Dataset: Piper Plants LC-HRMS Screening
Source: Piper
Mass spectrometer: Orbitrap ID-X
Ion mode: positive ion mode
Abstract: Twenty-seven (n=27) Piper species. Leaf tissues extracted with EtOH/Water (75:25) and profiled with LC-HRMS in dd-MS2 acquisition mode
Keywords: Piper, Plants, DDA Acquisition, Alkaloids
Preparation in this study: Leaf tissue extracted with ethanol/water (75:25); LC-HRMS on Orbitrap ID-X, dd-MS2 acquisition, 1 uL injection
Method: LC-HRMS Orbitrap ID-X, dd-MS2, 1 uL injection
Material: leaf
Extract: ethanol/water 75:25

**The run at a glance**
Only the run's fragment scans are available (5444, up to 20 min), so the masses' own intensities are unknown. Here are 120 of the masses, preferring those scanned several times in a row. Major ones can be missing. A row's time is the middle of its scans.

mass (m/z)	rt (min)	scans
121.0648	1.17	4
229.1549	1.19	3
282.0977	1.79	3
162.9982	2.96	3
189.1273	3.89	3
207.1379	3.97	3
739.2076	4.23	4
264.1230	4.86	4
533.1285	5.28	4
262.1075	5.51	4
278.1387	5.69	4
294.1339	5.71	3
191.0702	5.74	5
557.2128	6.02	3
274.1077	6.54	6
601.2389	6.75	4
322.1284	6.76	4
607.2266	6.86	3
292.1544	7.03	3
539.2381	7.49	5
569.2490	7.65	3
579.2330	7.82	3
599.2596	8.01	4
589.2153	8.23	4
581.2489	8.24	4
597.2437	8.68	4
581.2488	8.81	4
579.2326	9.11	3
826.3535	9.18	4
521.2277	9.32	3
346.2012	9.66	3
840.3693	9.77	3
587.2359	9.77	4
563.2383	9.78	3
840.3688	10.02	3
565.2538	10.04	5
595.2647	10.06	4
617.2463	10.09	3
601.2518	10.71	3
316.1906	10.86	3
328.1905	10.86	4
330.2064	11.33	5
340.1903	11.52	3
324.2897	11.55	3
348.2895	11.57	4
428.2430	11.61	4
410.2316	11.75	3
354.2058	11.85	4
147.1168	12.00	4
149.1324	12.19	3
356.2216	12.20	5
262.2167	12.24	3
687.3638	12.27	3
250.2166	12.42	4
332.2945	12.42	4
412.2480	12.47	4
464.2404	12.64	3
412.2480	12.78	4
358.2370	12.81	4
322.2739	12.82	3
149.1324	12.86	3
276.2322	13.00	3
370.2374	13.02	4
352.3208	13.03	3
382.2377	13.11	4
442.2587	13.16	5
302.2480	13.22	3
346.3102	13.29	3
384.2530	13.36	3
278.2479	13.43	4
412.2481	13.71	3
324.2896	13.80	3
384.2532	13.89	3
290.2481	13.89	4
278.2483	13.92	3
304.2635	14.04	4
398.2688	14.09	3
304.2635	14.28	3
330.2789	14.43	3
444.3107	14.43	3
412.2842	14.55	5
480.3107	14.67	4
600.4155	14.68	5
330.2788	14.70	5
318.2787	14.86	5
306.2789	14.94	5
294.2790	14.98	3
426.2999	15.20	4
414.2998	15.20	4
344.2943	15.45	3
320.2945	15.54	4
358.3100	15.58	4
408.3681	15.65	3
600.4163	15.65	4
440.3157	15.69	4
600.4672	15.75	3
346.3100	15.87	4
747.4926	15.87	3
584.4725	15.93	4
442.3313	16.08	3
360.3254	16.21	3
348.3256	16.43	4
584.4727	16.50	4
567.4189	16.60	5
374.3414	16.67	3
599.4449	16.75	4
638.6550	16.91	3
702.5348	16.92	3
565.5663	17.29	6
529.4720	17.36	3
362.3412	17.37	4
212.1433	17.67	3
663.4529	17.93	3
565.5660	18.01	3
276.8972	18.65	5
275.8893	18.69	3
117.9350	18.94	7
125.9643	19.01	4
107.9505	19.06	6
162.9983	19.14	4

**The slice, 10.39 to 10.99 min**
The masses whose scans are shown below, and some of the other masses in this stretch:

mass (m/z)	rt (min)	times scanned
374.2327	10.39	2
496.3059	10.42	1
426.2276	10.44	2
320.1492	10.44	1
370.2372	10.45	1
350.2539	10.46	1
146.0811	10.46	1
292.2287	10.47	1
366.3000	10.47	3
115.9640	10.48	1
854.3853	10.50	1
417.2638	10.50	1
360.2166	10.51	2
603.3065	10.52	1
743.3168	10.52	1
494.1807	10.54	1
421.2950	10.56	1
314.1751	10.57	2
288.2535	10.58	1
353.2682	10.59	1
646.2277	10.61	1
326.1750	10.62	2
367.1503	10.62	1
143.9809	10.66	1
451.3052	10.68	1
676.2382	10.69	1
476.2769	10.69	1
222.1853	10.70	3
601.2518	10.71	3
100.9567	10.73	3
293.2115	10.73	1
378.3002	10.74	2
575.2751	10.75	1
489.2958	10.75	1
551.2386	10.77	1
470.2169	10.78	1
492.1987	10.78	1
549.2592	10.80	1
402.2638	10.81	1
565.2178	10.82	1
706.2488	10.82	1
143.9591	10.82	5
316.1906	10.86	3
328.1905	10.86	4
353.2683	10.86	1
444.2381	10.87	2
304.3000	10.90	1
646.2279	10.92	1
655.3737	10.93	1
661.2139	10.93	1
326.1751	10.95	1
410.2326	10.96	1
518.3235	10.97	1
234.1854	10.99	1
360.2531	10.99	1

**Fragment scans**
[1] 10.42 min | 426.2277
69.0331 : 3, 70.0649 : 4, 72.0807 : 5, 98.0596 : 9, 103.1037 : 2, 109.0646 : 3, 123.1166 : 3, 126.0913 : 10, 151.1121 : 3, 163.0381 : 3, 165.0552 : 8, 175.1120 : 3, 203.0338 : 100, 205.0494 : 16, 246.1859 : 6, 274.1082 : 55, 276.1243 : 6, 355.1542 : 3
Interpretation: By mass alone: 126.0913 C7H12NO+, 98.0596 C5H8NO+. No confident formula. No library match.

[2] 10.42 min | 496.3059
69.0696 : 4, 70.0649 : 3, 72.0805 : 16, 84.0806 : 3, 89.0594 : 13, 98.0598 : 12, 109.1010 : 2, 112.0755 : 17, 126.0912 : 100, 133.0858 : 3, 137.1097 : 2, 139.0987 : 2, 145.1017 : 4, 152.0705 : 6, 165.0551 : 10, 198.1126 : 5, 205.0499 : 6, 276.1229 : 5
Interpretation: Candidate ion formulas, none certain: C30H42NO5+, score 0.88. Assuming C30H42NO5+: peaks explained: 276.1229 C15H18NO4+, 205.0499 C11H9O4+, 198.1126 C10H16NO3+, 165.0551 C9H9O3+, 152.0705 C8H10NO2+, 126.0912 C7H12NO+, 112.0755 C6H10NO+, 98.0598 C5H8NO+, 72.0805 C4H10N+. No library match.

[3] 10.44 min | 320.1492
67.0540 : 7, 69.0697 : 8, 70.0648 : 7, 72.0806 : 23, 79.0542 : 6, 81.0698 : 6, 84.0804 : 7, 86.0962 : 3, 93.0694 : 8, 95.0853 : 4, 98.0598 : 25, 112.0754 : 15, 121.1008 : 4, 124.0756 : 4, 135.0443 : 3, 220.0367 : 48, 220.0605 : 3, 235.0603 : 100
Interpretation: The ion is C17H22NO5+. (p = 0.99).
Fragment ions:
235.0603 C12H11O5+ (C5H11N lost)
220.0367 C11H8O5+•
124.0756 C7H10NO+
121.1008 C9H13+
112.0754 C6H10NO+
98.0598 C5H8NO+
95.0853 C7H11+
93.0694 C7H9+
84.0804 C5H10N+
81.0698 C6H9+
79.0542 C6H7+
72.0806 C4H10N+
70.0648 C4H8N+
69.0697 C5H9+
67.0540 C5H7+

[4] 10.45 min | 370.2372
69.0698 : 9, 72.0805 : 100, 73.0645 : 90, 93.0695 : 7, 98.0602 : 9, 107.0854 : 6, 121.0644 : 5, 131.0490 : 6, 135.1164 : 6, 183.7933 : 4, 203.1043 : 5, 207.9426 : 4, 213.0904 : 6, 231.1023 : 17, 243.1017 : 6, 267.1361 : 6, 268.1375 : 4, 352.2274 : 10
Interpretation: Best ion formula, uncertain: C23H32NO3+. (p = 0.86).
Fragment ions:
352.2274 C23H30NO2+ (H2O lost)
243.1017 C15H15O3+
213.0904 C14H13O2+
135.1164 C10H15+
131.0490 C9H7O+
121.0644 C8H9O+
107.0854 C8H11+
98.0602 C5H8NO+
93.0695 C7H9+
73.0645 C4H9O+
72.0805 C4H10N+
69.0698 C5H9+

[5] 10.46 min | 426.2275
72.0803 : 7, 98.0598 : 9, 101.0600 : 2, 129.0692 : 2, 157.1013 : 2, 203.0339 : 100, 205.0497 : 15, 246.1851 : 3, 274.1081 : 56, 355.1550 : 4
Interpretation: By mass alone: 98.0598 C5H8NO+, 72.0803 C4H10N+. No confident formula. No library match.

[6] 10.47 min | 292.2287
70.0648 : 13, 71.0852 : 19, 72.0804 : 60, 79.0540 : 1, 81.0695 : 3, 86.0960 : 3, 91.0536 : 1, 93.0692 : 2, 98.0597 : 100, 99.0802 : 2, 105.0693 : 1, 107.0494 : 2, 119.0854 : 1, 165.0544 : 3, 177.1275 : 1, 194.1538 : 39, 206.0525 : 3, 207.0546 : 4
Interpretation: C18H30NO2+; most likely C18H29NO2 as [M+H]+. No structure assigned. (p = 0.91).
Fragment ions:
194.1538 C12H20NO+ (C6H10O lost)
98.0597 C5H8NO+
72.0804 C4H10N+
71.0852 C5H11+
70.0648 C4H8N+

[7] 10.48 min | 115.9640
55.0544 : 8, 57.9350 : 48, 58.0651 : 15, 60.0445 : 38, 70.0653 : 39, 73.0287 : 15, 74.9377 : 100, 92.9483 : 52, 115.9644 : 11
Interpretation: Likely nickel adduct ion: NiC2H4NO+. (p = 0.86)

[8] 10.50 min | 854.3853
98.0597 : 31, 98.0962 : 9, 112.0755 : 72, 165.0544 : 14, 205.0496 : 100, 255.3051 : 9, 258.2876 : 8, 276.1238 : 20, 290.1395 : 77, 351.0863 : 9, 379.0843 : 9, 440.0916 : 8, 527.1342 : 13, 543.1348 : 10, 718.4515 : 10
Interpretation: By mass alone: 112.0755 C6H10NO+, 98.0962 C6H12N+, 98.0597 C5H8NO+. No confident formula. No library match.

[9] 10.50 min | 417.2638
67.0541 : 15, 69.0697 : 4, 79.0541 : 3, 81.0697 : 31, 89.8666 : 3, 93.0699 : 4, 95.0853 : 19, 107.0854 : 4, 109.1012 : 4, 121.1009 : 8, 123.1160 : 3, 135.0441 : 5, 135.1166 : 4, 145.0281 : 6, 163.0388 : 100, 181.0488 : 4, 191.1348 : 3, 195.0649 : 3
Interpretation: The ion is C25H37O5+. (p = 0.99).
Fragment ions:
163.0388 C9H7O3+
145.0281 C9H5O2+
135.1166 C10H15+
135.0441 C8H7O2+
121.1009 C9H13+
107.0854 C8H11+
95.0853 C7H11+
93.0699 C7H9+
81.0697 C6H9+
69.0697 C5H9+
67.0541 C5H7+

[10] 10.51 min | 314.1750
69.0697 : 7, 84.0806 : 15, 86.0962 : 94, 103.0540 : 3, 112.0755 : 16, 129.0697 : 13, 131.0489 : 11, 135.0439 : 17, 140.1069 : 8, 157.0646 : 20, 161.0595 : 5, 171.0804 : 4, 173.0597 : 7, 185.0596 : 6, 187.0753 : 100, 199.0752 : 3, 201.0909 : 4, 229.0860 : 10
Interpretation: The ion is C19H24NO3+. (p = 0.95).
Fragment ions:
229.0860 C14H13O3+ (C5H11N lost)
201.0909 C13H13O2+
187.0753 C12H11O2+
185.0596 C12H9O2+
173.0597 C11H9O2+
171.0804 C12H11O+
161.0595 C10H9O2+
157.0646 C11H9O+
140.1069 C8H14NO+
135.0439 C8H7O2+
131.0489 C9H7O+
129.0697 C10H9+
112.0755 C6H10NO+
86.0962 C5H12N+
84.0806 C5H10N+
69.0697 C5H9+

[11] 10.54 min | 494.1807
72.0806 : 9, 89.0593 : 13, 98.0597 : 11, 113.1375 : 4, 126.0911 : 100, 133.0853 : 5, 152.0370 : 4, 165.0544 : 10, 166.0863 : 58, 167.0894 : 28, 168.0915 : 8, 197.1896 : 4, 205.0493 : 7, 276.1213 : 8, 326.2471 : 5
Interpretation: By mass alone: 166.0863 C9H12NO2+, 126.0911 C7H12NO+, 98.0597 C5H8NO+, 89.0593 C4H9O2+, 72.0806 C4H10N+. No confident formula. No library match.

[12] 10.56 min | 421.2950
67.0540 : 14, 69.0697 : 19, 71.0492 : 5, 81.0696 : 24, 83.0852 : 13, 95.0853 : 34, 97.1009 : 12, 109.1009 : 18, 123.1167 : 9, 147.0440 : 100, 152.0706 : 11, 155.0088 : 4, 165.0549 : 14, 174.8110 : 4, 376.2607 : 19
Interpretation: The ion is C25H41O5+. (p = 1.00).
Fragment ions:
376.2607 C23H36O4+•
165.0549 C9H9O3+
147.0440 C9H7O2+
123.1167 C9H15+
109.1009 C8H13+
97.1009 C7H13+
95.0853 C7H11+
83.0852 C6H11+
81.0696 C6H9+
71.0492 C4H7O+
69.0697 C5H9+
67.0540 C5H7+

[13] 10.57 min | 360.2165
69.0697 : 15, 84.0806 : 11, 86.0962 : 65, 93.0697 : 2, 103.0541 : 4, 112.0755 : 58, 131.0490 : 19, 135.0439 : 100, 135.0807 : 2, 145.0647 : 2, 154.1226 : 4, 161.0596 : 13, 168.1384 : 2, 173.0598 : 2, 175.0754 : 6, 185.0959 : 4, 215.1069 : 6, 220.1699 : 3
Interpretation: The ion is C21H30NO4+. (p = 1.00).
Fragment ions:
215.1069 C14H15O2+
175.0754 C11H11O2+
161.0596 C10H9O2+
154.1226 C9H16NO+
135.0439 C8H7O2+
131.0490 C9H7O+
112.0755 C6H10NO+
86.0962 C5H12N+
84.0806 C5H10N+
69.0697 C5H9+

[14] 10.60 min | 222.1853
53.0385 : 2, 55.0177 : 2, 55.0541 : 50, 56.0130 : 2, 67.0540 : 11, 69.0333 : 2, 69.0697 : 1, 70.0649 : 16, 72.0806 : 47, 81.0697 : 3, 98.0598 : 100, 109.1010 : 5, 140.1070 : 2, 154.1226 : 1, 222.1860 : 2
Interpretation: The ion is C14H24NO+. (p = 1.00). Class: Pyrrolidines.
Fragment ions:
222.1860 C14H24NO+ precursor
109.1010 C8H13+
98.0598 C5H8NO+
72.0806 C4H10N+
70.0649 C4H8N+
67.0540 C5H7+
55.0541 C4H7+

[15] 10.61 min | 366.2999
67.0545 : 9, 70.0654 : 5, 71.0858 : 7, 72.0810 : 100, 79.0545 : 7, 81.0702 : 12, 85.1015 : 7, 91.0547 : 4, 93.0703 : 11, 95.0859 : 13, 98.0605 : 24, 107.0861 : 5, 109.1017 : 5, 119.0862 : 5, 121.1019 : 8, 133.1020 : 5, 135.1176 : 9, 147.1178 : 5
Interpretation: C22H40NO3+; most likely C22H39NO3 as [M+H]+. No structure assigned. (p = 0.95).
Fragment ions:
121.1019 C9H13+
119.0862 C9H11+
109.1017 C8H13+
107.0861 C8H11+
98.0605 C5H8NO+
95.0859 C7H11+
93.0703 C7H9+
91.0547 C7H7+
85.1015 C6H13+
81.0702 C6H9+
79.0545 C6H7+
72.0810 C4H10N+
71.0858 C5H11+
70.0654 C4H8N+
67.0545 C5H7+

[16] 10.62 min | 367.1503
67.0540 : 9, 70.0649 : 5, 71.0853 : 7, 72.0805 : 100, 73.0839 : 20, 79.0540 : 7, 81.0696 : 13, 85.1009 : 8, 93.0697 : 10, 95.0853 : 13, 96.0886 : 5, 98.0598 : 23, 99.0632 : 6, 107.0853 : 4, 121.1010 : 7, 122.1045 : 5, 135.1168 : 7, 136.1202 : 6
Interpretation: Best ion formula, uncertain: C17H23N2O7+. This spectrum alone may not be enough to confirm it. (p = 0.52).
Fragment ions:
135.1168 C10H15+
121.1010 C9H13+
107.0853 C8H11+
98.0598 C5H8NO+
95.0853 C7H11+
93.0697 C7H9+
85.1009 C6H13+
81.0696 C6H9+
79.0540 C6H7+
72.0805 C4H10N+
71.0853 C5H11+
70.0649 C4H8N+
67.0540 C5H7+

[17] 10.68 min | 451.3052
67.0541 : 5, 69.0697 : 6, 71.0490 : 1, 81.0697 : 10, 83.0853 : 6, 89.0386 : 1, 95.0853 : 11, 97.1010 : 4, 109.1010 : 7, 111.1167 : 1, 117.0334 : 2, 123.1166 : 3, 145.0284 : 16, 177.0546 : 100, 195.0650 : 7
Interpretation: The ion is C26H43O6+. (p = 0.99).
Fragment ions:
195.0650 C10H11O4+
177.0546 C10H9O3+
145.0284 C9H5O2+
109.1010 C8H13+
97.1010 C7H13+
95.0853 C7H11+
83.0853 C6H11+
81.0697 C6H9+
69.0697 C5H9+
67.0541 C5H7+

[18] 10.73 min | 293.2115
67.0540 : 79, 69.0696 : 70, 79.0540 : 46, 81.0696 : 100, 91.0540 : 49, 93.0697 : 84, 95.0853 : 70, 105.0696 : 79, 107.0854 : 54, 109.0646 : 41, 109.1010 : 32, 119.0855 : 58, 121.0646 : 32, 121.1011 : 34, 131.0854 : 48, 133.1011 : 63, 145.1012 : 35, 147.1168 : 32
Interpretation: The ion is C18H29O3+. Possibly formed in the source. (p = 1.00).
Fragment ions:
147.1168 C11H15+
145.1012 C11H13+
133.1011 C10H13+
131.0854 C10H11+
121.1011 C9H13+
121.0646 C8H9O+
119.0855 C9H11+
109.1010 C8H13+
109.0646 C7H9O+
107.0854 C8H11+
105.0696 C8H9+
95.0853 C7H11+
93.0697 C7H9+
91.0540 C7H7+
81.0696 C6H9+
79.0540 C6H7+
69.0696 C5H9+
67.0540 C5H7+

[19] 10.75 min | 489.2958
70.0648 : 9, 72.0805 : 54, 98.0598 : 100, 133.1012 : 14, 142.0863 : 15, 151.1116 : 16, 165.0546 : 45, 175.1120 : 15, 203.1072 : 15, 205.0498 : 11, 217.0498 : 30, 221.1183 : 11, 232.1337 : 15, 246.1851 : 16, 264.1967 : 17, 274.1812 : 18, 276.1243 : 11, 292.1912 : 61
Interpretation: By mass alone: 151.1116 C10H15O+, 142.0863 C7H12NO2+, 133.1012 C10H13+, 98.0598 C5H8NO+, 72.0805 C4H10N+, 70.0648 C4H8N+. No confident formula. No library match.

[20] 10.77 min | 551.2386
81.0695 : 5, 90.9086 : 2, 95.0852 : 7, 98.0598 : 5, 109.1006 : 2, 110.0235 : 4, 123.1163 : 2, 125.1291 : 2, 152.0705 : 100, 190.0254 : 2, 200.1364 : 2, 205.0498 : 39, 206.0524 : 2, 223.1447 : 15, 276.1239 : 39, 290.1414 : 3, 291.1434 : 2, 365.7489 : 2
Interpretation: Best ion formula, uncertain: C30H35N2O8+. (p = 0.90).
Fragment ions:
205.0498 C11H9O4+
152.0705 C8H10NO2+
98.0598 C5H8NO+
95.0852 C7H11+
81.0695 C6H9+

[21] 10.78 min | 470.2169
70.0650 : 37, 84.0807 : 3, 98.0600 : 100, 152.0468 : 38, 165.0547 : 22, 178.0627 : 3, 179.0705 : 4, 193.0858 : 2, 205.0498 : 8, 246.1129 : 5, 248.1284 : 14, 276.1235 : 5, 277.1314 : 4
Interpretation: C26H32NO7+ fits the precursor's mass; [M+H]+ of C26H31NO7. Structure not assigned.
Fragment ions:
276.1235 C15H18NO4+
248.1284 C14H18NO3+
246.1129 C14H16NO3+
205.0498 C11H9O4+
179.0705 C10H11O3+
165.0547 C9H9O3+
152.0468 C8H8O3+•
98.0600 C5H8NO+
70.0650 C4H8N+

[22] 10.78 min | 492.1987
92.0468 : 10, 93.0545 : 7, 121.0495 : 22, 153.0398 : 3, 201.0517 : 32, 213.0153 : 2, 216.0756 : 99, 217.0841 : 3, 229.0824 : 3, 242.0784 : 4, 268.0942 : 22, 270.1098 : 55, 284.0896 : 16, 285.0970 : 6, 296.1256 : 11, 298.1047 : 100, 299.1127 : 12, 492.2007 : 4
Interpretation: Elutes with scan 21, and together they fit one molecule, C26H31NO7, as [M+H]+ there and [M+Na]+ here. Going by this scan only: By mass alone: 121.0495 C4H9O4+, 93.0545 C3H9O3+. Candidate ion formulas, none certain: C26H31NNaO7+, score 0.31. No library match.

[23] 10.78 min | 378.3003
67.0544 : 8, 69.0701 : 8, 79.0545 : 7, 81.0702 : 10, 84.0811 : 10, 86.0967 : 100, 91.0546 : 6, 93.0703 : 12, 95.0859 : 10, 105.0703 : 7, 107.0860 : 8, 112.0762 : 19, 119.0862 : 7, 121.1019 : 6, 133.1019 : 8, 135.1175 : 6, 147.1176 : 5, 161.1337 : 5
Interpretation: The ion is C23H40NO3+. (p = 0.99).
Fragment ions:
135.1175 C10H15+
133.1019 C10H13+
121.1019 C9H13+
119.0862 C9H11+
112.0762 C6H10NO+
107.0860 C8H11+
105.0703 C8H9+
95.0859 C7H11+
93.0703 C7H9+
91.0546 C7H7+
86.0967 C5H12N+
84.0811 C5H10N+
81.0702 C6H9+
79.0545 C6H7+
69.0701 C5H9+
67.0544 C5H7+

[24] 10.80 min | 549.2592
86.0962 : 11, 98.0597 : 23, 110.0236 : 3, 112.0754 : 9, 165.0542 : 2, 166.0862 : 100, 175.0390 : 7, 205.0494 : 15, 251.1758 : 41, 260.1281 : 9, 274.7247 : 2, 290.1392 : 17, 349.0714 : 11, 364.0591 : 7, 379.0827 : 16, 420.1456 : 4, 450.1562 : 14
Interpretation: By mass alone: 166.0862 C9H12NO2+, 112.0754 C6H10NO+, 98.0597 C5H8NO+, 86.0962 C5H12N+. No confident formula. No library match.

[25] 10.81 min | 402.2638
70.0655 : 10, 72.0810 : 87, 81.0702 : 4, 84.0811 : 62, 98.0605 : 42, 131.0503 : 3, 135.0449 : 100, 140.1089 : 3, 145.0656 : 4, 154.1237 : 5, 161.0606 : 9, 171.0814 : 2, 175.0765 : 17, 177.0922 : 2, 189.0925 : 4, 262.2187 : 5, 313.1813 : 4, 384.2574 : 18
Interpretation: By mass alone: 84.0811 C5H10N+, 72.0810 C4H10N+, 70.0655 C4H8N+. Commonly read as 84.0811 (lysine or pipecolate immonium), though other structures fit. No confident formula. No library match.

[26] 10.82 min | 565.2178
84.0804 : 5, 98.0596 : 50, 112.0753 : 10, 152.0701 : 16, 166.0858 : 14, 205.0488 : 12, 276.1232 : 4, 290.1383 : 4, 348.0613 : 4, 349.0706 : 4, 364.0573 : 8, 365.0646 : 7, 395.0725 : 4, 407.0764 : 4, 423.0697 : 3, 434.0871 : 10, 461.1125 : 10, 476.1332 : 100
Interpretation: By mass alone: 152.0701 C8H10NO2+, 112.0753 C6H10NO+, 98.0596 C5H8NO+, 84.0804 C5H10N+. Candidate ion formulas, none certain: C30H33N2O9+, score 0.31. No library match.

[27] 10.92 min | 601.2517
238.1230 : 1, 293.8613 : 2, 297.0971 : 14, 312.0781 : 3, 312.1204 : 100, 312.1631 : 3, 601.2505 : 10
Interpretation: Tentatively COc1cc2c(cc1C=CC(=O)N1CCCCC1)OCO2 (C16H19NO4, [2M+Na]+). Another ion of the same compound would help confirm this. (p = 0.64).
Fragment ions:
601.2505 C32H38N2NaO8+ precursor
312.1204 C16H19NNaO4+
297.0971 C14H17O7+

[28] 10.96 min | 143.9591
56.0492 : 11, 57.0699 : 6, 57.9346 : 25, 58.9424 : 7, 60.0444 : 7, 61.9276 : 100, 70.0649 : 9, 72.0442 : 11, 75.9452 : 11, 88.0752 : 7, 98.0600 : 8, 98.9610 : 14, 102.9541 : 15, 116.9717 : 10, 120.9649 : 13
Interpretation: Reads as inorganic or metal-containing ion. (p = 0.80)

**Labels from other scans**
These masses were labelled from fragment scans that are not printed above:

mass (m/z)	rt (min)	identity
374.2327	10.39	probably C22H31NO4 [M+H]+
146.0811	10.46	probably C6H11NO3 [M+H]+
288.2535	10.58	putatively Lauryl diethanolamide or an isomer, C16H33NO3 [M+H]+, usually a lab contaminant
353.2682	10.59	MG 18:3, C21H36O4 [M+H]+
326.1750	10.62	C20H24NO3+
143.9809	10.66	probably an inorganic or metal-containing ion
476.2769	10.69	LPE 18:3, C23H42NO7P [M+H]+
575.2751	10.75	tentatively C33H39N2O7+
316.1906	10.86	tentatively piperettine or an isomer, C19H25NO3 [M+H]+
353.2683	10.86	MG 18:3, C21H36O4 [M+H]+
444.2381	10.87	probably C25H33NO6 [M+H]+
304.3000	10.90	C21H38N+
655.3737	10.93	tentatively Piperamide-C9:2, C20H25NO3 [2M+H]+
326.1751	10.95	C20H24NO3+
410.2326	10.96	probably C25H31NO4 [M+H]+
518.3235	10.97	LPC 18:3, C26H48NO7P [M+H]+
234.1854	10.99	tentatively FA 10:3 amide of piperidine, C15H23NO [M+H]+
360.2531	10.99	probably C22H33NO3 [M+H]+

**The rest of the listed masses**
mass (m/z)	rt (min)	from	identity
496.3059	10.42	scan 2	unknown
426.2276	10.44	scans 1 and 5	unknown
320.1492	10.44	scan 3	C17H22NO5+
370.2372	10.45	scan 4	tentatively C23H32NO3+
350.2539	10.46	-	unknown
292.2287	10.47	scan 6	probably C18H29NO2 [M+H]+
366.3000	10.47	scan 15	probably C22H39NO3 [M+H]+
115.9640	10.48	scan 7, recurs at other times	probably a nickel adduct ion (perhaps background, or a peak's tail)
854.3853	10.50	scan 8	unknown
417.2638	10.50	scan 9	C25H37O5+
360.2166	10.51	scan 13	C21H30NO4+
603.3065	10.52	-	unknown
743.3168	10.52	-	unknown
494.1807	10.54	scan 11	unknown
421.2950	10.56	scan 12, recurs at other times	C25H41O5+ (perhaps background, or a peak's tail)
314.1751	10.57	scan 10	C19H24NO3+
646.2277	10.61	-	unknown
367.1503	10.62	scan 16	tentatively C17H23N2O7+
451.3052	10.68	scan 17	C26H43O6+
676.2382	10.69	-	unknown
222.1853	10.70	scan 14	C14H24NO+
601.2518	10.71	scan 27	tentatively COc1cc2c(cc1C=CC(=O)N1CCCCC1)OCO2, C16H19NO4 [2M+Na]+
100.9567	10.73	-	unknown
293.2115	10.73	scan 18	C18H29O3+
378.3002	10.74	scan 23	C23H40NO3+
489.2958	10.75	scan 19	unknown
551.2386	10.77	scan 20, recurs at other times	tentatively C30H35N2O8+ (perhaps background, or a peak's tail)
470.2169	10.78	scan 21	probably C26H31NO7 [M+H]+
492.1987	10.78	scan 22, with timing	probably [M+Na]+ of the molecule that gives 470.2169 (C26H31NO7)
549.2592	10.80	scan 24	unknown
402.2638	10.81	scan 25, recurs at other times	unknown (perhaps background, or a peak's tail)
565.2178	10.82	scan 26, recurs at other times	unknown (perhaps background, or a peak's tail)
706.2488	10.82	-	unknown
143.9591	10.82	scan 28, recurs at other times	probably an inorganic or metal-containing ion (perhaps background, or a peak's tail)
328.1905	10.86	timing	probably [M+H]+ of the molecule that gives 655.3737 (tentatively Piperamide-C9:2)
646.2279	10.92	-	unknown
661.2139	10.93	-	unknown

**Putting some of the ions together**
- At 10.78 min, 2 masses probably come from one molecule, C26H31NO7: 470.2169 [M+H]+ and 492.1987 [M+Na]+.
- At 10.93 min, 2 masses probably come from one molecule, tentatively Piperamide-C9:2 (C20H25NO3): 655.3737 [2M+H]+ and 328.1905 [M+H]+.